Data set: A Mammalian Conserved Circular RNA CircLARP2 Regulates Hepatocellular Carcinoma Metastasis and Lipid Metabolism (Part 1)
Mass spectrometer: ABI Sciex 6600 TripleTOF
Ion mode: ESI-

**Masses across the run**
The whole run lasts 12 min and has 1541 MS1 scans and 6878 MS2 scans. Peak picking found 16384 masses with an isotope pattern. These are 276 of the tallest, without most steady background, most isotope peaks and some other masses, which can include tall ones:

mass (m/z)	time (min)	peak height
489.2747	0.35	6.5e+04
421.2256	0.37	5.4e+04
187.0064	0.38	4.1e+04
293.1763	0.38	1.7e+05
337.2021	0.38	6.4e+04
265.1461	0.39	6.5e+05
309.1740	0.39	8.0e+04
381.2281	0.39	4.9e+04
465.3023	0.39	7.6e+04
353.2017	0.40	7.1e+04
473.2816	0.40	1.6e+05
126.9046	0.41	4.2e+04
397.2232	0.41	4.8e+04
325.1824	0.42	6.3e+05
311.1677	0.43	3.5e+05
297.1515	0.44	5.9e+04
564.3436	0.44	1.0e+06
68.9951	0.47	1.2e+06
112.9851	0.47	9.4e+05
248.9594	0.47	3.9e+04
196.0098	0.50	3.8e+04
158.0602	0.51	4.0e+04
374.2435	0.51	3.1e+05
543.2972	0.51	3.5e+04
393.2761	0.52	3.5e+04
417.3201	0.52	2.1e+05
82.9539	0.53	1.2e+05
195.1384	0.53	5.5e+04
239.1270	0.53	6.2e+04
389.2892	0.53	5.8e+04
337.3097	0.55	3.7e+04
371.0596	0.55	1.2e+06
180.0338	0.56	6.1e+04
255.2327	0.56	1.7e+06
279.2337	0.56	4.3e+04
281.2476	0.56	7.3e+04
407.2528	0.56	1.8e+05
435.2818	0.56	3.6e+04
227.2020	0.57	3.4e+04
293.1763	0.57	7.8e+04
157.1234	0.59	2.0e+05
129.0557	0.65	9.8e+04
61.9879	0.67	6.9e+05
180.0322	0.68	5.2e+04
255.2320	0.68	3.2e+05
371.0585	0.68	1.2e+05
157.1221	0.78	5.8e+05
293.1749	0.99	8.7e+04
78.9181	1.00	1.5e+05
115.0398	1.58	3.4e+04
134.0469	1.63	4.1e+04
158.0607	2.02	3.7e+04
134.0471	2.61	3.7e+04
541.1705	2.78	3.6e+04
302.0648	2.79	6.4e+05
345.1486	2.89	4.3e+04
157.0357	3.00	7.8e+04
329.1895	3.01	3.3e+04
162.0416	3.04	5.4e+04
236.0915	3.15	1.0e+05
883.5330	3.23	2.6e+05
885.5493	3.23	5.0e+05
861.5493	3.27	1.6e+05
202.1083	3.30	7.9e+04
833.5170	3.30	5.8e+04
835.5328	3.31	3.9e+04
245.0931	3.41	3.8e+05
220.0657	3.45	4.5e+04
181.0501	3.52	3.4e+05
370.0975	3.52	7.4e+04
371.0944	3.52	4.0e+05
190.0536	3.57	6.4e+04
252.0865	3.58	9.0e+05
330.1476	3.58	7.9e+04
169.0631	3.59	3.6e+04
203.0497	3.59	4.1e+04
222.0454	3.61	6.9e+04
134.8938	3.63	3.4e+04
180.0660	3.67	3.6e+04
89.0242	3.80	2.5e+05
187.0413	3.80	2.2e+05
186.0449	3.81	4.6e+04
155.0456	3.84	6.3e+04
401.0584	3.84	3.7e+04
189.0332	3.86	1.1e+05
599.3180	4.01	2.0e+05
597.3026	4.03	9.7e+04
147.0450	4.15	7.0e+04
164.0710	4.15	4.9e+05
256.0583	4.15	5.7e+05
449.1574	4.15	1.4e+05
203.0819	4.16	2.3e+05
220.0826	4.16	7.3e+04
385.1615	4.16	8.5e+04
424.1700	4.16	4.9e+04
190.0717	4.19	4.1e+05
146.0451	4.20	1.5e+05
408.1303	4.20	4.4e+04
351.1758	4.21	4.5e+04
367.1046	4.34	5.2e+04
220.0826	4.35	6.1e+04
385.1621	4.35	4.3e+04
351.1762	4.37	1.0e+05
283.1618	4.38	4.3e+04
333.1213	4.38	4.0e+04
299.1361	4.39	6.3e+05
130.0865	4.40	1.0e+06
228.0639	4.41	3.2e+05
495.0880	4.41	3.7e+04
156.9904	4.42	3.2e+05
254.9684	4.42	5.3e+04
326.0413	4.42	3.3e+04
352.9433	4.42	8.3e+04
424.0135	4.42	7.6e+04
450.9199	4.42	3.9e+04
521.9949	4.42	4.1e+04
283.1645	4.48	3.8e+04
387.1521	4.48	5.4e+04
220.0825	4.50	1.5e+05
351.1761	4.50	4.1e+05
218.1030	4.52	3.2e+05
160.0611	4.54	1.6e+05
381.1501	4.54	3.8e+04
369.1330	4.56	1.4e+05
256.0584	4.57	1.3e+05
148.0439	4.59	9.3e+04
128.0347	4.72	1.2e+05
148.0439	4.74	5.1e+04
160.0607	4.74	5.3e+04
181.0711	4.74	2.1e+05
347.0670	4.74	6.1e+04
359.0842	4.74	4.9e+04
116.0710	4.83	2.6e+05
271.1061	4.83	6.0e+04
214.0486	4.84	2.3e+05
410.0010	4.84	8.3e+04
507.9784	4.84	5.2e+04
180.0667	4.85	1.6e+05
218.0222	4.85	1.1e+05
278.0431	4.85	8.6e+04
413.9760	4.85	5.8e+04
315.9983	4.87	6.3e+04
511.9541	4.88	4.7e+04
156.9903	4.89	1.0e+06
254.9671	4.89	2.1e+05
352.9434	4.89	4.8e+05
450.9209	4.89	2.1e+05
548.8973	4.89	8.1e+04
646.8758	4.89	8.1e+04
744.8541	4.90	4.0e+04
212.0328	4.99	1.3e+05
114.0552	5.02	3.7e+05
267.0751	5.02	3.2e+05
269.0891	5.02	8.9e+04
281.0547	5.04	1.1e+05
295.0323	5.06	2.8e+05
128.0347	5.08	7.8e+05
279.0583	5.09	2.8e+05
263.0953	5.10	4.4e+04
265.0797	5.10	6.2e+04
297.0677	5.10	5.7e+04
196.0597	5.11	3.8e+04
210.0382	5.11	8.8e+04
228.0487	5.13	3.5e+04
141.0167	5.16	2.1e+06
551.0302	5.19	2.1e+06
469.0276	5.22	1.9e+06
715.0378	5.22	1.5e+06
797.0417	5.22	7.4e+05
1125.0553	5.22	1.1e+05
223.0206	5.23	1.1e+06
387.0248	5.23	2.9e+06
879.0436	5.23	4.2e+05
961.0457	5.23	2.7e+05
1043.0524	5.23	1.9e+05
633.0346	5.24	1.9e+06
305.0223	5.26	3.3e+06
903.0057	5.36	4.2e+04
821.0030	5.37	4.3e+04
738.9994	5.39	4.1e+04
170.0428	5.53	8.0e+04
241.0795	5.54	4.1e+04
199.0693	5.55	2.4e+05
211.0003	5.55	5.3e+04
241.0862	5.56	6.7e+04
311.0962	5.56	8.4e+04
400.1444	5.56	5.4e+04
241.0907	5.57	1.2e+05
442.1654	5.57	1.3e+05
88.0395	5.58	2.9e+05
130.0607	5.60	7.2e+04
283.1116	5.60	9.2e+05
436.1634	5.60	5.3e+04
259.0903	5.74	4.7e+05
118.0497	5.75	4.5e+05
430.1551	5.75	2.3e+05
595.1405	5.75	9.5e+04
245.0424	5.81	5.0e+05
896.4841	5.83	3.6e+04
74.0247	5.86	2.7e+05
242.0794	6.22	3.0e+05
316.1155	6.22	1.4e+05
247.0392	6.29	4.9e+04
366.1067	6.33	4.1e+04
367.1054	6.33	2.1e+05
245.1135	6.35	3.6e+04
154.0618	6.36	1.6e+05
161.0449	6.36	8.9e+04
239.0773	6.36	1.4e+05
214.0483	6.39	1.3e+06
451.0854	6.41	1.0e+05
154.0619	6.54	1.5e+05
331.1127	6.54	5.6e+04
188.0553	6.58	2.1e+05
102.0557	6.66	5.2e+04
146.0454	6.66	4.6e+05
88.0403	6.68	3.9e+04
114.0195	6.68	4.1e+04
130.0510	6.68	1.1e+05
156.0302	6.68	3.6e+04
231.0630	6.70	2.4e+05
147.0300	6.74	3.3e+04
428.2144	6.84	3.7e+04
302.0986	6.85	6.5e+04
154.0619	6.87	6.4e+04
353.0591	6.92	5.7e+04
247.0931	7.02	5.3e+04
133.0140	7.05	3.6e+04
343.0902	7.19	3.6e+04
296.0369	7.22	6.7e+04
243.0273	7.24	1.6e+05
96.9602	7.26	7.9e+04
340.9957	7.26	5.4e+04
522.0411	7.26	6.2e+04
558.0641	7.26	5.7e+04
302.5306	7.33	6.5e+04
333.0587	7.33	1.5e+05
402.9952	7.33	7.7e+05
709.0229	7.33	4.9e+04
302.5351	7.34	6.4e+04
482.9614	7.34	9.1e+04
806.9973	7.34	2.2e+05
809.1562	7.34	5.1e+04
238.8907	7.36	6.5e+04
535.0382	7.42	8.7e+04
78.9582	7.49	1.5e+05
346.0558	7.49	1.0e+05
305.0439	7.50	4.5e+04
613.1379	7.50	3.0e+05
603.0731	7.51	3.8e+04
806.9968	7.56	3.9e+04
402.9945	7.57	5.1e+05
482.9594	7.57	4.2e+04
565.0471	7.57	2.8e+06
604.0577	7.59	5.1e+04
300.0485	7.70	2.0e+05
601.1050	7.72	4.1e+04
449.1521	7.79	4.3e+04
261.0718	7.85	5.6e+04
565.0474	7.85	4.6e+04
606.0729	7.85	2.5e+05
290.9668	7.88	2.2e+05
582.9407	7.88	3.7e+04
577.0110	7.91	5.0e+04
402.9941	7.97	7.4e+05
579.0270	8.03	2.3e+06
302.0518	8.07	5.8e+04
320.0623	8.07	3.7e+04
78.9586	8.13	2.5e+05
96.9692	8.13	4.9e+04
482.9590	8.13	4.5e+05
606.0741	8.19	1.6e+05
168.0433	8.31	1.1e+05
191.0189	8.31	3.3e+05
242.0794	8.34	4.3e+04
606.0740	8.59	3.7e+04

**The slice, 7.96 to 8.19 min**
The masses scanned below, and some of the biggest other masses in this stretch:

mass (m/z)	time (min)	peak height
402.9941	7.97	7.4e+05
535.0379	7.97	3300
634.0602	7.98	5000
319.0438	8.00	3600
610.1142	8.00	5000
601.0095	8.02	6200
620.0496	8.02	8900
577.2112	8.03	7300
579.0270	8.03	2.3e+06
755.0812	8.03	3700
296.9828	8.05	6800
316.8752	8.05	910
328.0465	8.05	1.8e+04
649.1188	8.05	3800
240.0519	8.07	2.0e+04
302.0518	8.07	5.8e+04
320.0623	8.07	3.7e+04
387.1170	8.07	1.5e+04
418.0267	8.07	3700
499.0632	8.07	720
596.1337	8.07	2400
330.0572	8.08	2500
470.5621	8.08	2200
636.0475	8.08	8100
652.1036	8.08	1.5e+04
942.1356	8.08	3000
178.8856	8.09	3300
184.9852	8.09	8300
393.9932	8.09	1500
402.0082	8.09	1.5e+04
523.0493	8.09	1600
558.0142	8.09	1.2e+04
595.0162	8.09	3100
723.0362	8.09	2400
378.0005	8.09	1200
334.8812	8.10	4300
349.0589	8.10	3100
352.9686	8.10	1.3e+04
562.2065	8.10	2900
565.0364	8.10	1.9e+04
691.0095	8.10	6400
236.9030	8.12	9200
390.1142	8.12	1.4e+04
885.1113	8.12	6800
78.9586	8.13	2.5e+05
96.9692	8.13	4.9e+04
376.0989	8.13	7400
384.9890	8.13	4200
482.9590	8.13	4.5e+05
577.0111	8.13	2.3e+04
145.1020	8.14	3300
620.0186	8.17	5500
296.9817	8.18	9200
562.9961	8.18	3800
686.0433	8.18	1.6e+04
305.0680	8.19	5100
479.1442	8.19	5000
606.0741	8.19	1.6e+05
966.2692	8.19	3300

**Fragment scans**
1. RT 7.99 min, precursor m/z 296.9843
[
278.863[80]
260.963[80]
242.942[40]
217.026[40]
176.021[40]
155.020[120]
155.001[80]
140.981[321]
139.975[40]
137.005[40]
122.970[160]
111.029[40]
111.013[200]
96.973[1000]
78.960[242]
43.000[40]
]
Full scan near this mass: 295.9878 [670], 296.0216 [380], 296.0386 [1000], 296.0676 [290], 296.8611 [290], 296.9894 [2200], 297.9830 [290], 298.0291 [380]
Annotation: Likely inorganic or metal-containing ion. Estimated probability 0.80.

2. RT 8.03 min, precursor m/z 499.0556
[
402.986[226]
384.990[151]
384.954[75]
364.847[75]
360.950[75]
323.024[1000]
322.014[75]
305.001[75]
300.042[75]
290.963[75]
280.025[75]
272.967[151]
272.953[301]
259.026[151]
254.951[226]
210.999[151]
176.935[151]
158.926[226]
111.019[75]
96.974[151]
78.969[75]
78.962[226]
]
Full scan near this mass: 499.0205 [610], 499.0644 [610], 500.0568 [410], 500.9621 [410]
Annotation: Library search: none. No confident formula. Losses from the precursor: C6H8O6 to 323.024. By mass alone: 111.019 C4H3N2O2-.

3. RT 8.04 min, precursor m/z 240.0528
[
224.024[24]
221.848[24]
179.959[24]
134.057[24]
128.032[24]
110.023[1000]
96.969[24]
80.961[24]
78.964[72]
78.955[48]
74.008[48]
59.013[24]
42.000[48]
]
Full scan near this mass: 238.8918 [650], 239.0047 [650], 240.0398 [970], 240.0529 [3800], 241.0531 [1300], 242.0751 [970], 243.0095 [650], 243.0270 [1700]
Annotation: Best ion formula, uncertain: C10H10NO6-. A better scan would help confirm this. Estimated probability 0.72.
Peaks: 110.023: C5H4NO2- (C5H6O4 lost); 42.000: CNO- (C9H10O5 lost)

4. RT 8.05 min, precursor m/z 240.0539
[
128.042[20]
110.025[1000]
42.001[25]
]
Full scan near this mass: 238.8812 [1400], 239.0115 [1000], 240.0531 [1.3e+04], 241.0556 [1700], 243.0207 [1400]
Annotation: The ion is C10H10NO6-. Estimated probability 0.99.
Peaks: 110.025: C5H4NO2- (C5H6O4 lost)

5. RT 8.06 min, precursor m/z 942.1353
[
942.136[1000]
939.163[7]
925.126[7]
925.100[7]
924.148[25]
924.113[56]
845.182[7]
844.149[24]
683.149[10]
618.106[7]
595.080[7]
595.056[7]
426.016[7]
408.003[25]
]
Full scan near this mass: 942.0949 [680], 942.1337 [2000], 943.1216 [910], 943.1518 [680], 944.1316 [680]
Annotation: Ion C27H43N7O22P3S-, likely [M-H]- of C27H44N7O22P3S; structure open. A better scan would help confirm this. Estimated probability 0.76.
Ranked candidates for C27H44N7O22P3S [M-H]-: CC(C)(COP(=O)(O)OP(=O)(O)OCC1OC(n2cnc3c(N)ncnc32)C(O)C1OP(=O)(O)O)C(O)C(=O)NCCC(=O)NCCSC(=O)C1OC(O)C(O)C(O)C1O (8%); CC(C)(COP(=O)(O)OP(=O)(O)OCC1OC(n2cnc3c(N)ncnc32)C(O)C1OP(=O)(O)O)C(O)C(=O)NCCC(=O)NCCSC(=O)C(CCC(=O)O)C(O)(O)O (6%); something else (86%)

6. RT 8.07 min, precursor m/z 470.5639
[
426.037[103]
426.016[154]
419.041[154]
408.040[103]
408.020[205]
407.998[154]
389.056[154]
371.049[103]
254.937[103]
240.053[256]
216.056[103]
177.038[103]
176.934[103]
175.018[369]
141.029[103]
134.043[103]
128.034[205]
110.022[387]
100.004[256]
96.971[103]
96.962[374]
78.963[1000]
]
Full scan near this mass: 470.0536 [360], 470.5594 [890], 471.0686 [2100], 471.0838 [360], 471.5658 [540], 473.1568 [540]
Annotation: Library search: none. No confident formula. By mass alone: 141.029 C5H5N2O3-, 100.004 C3H2NO3-. The spectrum may be mixed.

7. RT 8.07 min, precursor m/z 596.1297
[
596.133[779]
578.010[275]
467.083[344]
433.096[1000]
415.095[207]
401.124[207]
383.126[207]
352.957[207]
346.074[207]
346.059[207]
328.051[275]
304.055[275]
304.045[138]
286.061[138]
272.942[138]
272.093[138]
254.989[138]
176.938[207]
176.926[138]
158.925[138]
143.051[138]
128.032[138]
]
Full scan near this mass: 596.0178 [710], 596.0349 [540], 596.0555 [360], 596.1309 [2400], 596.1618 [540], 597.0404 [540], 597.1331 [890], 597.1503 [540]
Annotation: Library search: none. Tentative formulas, best first: C22H32NO14P2- 0.30. Losses from the precursor: C5H7NO3 to 467.083. The spectrum may be mixed.

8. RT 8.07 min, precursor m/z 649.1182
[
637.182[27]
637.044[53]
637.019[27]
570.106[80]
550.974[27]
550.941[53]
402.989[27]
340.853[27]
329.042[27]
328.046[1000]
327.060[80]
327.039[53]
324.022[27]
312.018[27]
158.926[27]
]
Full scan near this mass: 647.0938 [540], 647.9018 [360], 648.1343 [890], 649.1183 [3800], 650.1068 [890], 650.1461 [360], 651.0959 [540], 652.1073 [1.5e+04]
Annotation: Best ion formula, uncertain: C20H27N8O13P2-. Estimated probability 0.54.
Ranked candidates for C20H28N8O13P2 [M-H]-: Cc1cn(C2CC(O)C(COP(=O)(O)OC3CC(n4cnc5c(=O)[nH]c(N)nc54)OC3COP(=O)(O)O)O2)c(=O)nc1N (12%); Cc1cn(C2CC(OP(=O)(O)OCC3OC(n4cnc5c(=O)[nH]c(N)nc54)CC3O)C(COP(=O)(O)O)O2)c(=O)nc1N (4%); something else (84%)

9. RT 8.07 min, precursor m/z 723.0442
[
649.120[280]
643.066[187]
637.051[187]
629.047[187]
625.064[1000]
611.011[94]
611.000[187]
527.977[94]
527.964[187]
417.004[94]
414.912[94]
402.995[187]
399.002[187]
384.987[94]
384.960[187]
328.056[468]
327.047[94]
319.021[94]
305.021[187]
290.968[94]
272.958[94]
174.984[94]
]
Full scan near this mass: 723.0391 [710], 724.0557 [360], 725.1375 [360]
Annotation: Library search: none. Tentative formulas, best first: C25H24O23P- 0.20. Losses from the precursor: H3PO4 to 625.064.

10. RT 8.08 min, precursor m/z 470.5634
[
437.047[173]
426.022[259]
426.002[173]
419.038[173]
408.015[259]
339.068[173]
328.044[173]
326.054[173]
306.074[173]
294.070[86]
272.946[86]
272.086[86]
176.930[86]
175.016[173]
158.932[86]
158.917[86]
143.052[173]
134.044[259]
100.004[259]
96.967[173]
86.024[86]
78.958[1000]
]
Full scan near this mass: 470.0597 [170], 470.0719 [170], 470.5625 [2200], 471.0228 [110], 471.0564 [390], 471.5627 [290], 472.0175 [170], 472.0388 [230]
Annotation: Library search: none. No confident formula. By mass alone: 100.004 C3H2NO3-, 86.024 C3H4NO2-.

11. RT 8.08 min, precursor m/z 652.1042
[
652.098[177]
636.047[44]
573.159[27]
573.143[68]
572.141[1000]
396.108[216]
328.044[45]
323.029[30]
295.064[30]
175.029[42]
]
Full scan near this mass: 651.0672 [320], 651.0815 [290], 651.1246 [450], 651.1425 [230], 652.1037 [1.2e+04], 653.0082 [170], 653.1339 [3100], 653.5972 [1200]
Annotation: The ion is C20H30NO21S-. Some main peaks are unassigned, so the spectrum may be mixed.

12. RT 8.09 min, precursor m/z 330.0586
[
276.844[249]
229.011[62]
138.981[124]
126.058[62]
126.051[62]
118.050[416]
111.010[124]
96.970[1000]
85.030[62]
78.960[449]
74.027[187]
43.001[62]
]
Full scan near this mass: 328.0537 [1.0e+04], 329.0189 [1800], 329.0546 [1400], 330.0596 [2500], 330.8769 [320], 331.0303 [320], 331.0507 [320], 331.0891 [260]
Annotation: Likely inorganic or metal-containing ion. Estimated probability 0.80.

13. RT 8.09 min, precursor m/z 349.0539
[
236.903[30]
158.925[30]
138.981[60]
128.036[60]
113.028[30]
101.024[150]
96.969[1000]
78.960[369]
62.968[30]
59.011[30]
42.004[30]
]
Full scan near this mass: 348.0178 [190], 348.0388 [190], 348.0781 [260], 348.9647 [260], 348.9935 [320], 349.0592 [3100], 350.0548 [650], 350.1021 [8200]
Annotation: Ion C9H18O12P-, likely [M-H]- of C9H19O12P; structure open. Estimated probability 0.82.
Peaks: 138.981: C2H4O5P-; 101.024: C4H5O3-; 96.969: H2O4P-; 78.960: O3P-

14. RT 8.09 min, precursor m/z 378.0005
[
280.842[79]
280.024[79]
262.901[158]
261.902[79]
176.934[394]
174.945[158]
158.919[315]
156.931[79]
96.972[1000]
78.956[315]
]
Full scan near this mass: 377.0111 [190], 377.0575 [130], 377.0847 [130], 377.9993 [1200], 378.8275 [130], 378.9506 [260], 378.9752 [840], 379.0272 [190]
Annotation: Likely inorganic or metal-containing ion. Estimated probability 0.65.

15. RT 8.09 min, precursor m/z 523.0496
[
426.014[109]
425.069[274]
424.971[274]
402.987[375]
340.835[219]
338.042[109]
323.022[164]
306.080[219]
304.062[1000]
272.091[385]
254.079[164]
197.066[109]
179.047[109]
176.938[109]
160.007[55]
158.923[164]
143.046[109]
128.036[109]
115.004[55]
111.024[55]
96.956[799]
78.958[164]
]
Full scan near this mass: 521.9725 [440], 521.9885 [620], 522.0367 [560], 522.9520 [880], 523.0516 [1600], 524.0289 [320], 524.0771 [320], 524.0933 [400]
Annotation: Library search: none. No confident formula. Losses from the precursor: H3PO4 to 425.069. By mass alone: 115.004 C4H3O4-.

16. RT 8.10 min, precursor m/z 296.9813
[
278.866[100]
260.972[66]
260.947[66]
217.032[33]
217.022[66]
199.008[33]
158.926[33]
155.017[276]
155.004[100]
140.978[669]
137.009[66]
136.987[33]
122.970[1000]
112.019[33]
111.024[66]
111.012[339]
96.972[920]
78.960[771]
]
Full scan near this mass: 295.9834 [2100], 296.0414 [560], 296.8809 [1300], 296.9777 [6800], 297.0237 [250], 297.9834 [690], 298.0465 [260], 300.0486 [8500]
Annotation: Likely inorganic or metal-containing ion. Estimated probability 0.80.

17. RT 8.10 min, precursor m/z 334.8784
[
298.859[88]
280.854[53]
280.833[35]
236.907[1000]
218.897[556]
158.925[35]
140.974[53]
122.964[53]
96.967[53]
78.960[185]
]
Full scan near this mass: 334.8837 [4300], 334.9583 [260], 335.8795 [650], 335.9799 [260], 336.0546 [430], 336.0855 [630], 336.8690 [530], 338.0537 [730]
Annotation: Likely inorganic or metal-containing ion. Estimated probability 0.80.

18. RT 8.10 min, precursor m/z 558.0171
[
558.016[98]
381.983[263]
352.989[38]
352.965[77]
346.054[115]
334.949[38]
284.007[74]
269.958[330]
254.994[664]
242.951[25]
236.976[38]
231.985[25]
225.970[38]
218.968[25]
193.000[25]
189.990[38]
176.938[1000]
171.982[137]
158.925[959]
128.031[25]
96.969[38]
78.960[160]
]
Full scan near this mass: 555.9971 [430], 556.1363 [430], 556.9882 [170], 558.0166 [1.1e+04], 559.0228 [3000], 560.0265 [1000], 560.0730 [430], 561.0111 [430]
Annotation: Likely inorganic or metal-containing ion. Estimated probability 0.80.

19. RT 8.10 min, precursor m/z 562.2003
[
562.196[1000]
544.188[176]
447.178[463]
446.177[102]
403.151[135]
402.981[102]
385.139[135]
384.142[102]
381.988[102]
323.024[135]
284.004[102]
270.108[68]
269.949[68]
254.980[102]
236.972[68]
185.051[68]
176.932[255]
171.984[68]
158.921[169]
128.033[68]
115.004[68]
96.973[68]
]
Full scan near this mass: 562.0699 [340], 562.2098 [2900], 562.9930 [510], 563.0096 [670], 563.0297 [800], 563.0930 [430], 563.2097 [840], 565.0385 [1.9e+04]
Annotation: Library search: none. No confident formula. Losses from the precursor: H2O to 544.188. By mass alone: 115.004 C4H3O4-.

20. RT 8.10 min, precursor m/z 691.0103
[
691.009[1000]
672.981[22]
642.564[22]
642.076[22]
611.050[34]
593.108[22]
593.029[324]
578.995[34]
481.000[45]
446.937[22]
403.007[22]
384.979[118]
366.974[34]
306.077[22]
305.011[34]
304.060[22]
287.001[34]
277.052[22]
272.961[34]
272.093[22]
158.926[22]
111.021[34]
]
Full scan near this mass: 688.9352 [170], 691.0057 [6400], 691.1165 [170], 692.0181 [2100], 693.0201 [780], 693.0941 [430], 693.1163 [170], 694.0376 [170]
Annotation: Best ion formula, uncertain: C17H20F3N2O20P2-. This ion alone may not settle the call.

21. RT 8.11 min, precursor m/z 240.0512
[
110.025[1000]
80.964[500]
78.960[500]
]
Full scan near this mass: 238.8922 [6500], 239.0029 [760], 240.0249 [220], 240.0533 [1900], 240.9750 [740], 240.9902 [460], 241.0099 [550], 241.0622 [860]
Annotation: Best ion formula, uncertain: C10H10NO6-. Estimated probability 0.62.
Peaks: 110.025: C5H4NO2- (C5H6O4 lost)

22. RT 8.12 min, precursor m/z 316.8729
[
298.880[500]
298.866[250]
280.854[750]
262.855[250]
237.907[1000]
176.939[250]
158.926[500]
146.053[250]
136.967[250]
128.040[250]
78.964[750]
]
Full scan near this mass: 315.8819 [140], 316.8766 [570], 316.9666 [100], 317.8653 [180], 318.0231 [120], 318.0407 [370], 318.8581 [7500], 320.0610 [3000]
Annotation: Likely inorganic or metal-containing ion. Estimated probability 0.65.

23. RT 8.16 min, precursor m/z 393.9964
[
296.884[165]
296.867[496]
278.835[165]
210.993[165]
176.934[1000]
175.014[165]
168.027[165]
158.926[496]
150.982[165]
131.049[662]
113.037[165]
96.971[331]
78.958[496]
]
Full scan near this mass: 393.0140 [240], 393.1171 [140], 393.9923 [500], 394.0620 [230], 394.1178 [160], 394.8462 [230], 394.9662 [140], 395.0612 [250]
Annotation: Likely inorganic or metal-containing ion. Estimated probability 0.65.

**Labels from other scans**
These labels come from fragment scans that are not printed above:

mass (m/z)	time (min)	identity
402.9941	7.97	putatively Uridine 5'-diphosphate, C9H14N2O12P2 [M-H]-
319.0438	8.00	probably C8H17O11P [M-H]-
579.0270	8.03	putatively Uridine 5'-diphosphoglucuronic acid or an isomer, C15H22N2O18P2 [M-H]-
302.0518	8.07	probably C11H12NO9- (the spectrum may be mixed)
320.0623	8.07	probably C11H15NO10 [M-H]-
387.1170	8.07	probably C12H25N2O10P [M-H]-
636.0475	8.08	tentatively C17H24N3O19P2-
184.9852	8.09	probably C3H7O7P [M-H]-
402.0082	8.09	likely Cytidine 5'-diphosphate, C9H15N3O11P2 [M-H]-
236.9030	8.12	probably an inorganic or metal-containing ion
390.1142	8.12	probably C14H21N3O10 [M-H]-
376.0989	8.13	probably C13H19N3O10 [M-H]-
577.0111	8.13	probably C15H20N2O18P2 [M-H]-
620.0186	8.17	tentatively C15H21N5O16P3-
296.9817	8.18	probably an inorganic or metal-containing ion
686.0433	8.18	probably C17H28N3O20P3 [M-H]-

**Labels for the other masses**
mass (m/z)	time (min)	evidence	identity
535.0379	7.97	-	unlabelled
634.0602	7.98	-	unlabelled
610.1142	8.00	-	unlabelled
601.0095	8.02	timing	probably [M+Na-2H]- of the molecule that gives 579.0270 (putatively Uridine 5'-diphosphoglucuronic acid or an isomer)
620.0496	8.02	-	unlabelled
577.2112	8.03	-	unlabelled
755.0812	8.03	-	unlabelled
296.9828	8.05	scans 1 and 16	probably an inorganic or metal-containing ion
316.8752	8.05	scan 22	probably an inorganic or metal-containing ion
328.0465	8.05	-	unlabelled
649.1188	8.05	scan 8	tentatively C20H27N8O13P2-
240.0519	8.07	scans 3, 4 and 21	tentatively C10H10NO6-
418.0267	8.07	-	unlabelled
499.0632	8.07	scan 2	unlabelled
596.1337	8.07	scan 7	unlabelled
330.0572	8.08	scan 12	probably an inorganic or metal-containing ion
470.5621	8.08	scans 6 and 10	unlabelled
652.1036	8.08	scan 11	probably C20H30NO21S- (the spectrum may be mixed)
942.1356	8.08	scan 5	probably C27H44N7O22P3S [M-H]-
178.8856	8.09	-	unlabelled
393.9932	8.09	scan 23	probably an inorganic or metal-containing ion
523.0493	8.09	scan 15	unlabelled
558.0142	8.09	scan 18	probably an inorganic or metal-containing ion
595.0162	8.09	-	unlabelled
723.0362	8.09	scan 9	unlabelled
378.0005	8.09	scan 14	probably an inorganic or metal-containing ion
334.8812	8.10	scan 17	probably an inorganic or metal-containing ion
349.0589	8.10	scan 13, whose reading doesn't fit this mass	unlabelled
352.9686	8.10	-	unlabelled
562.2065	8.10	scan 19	unlabelled
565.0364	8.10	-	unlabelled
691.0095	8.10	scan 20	tentatively C17H20F3N2O20P2-
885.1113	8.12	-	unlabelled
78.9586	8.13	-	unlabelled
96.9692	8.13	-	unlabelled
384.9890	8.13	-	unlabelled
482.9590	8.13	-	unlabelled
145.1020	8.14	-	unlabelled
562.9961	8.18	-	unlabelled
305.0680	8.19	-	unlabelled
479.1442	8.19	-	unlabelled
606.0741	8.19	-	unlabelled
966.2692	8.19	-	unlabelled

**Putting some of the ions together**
- At 8.03 min, 2 masses probably come from one molecule, putatively Uridine 5'-diphosphoglucuronic acid or an isomer (C15H22N2O18P2): 579.0270 [M-H]- and 601.0095 [M+Na-2H]-.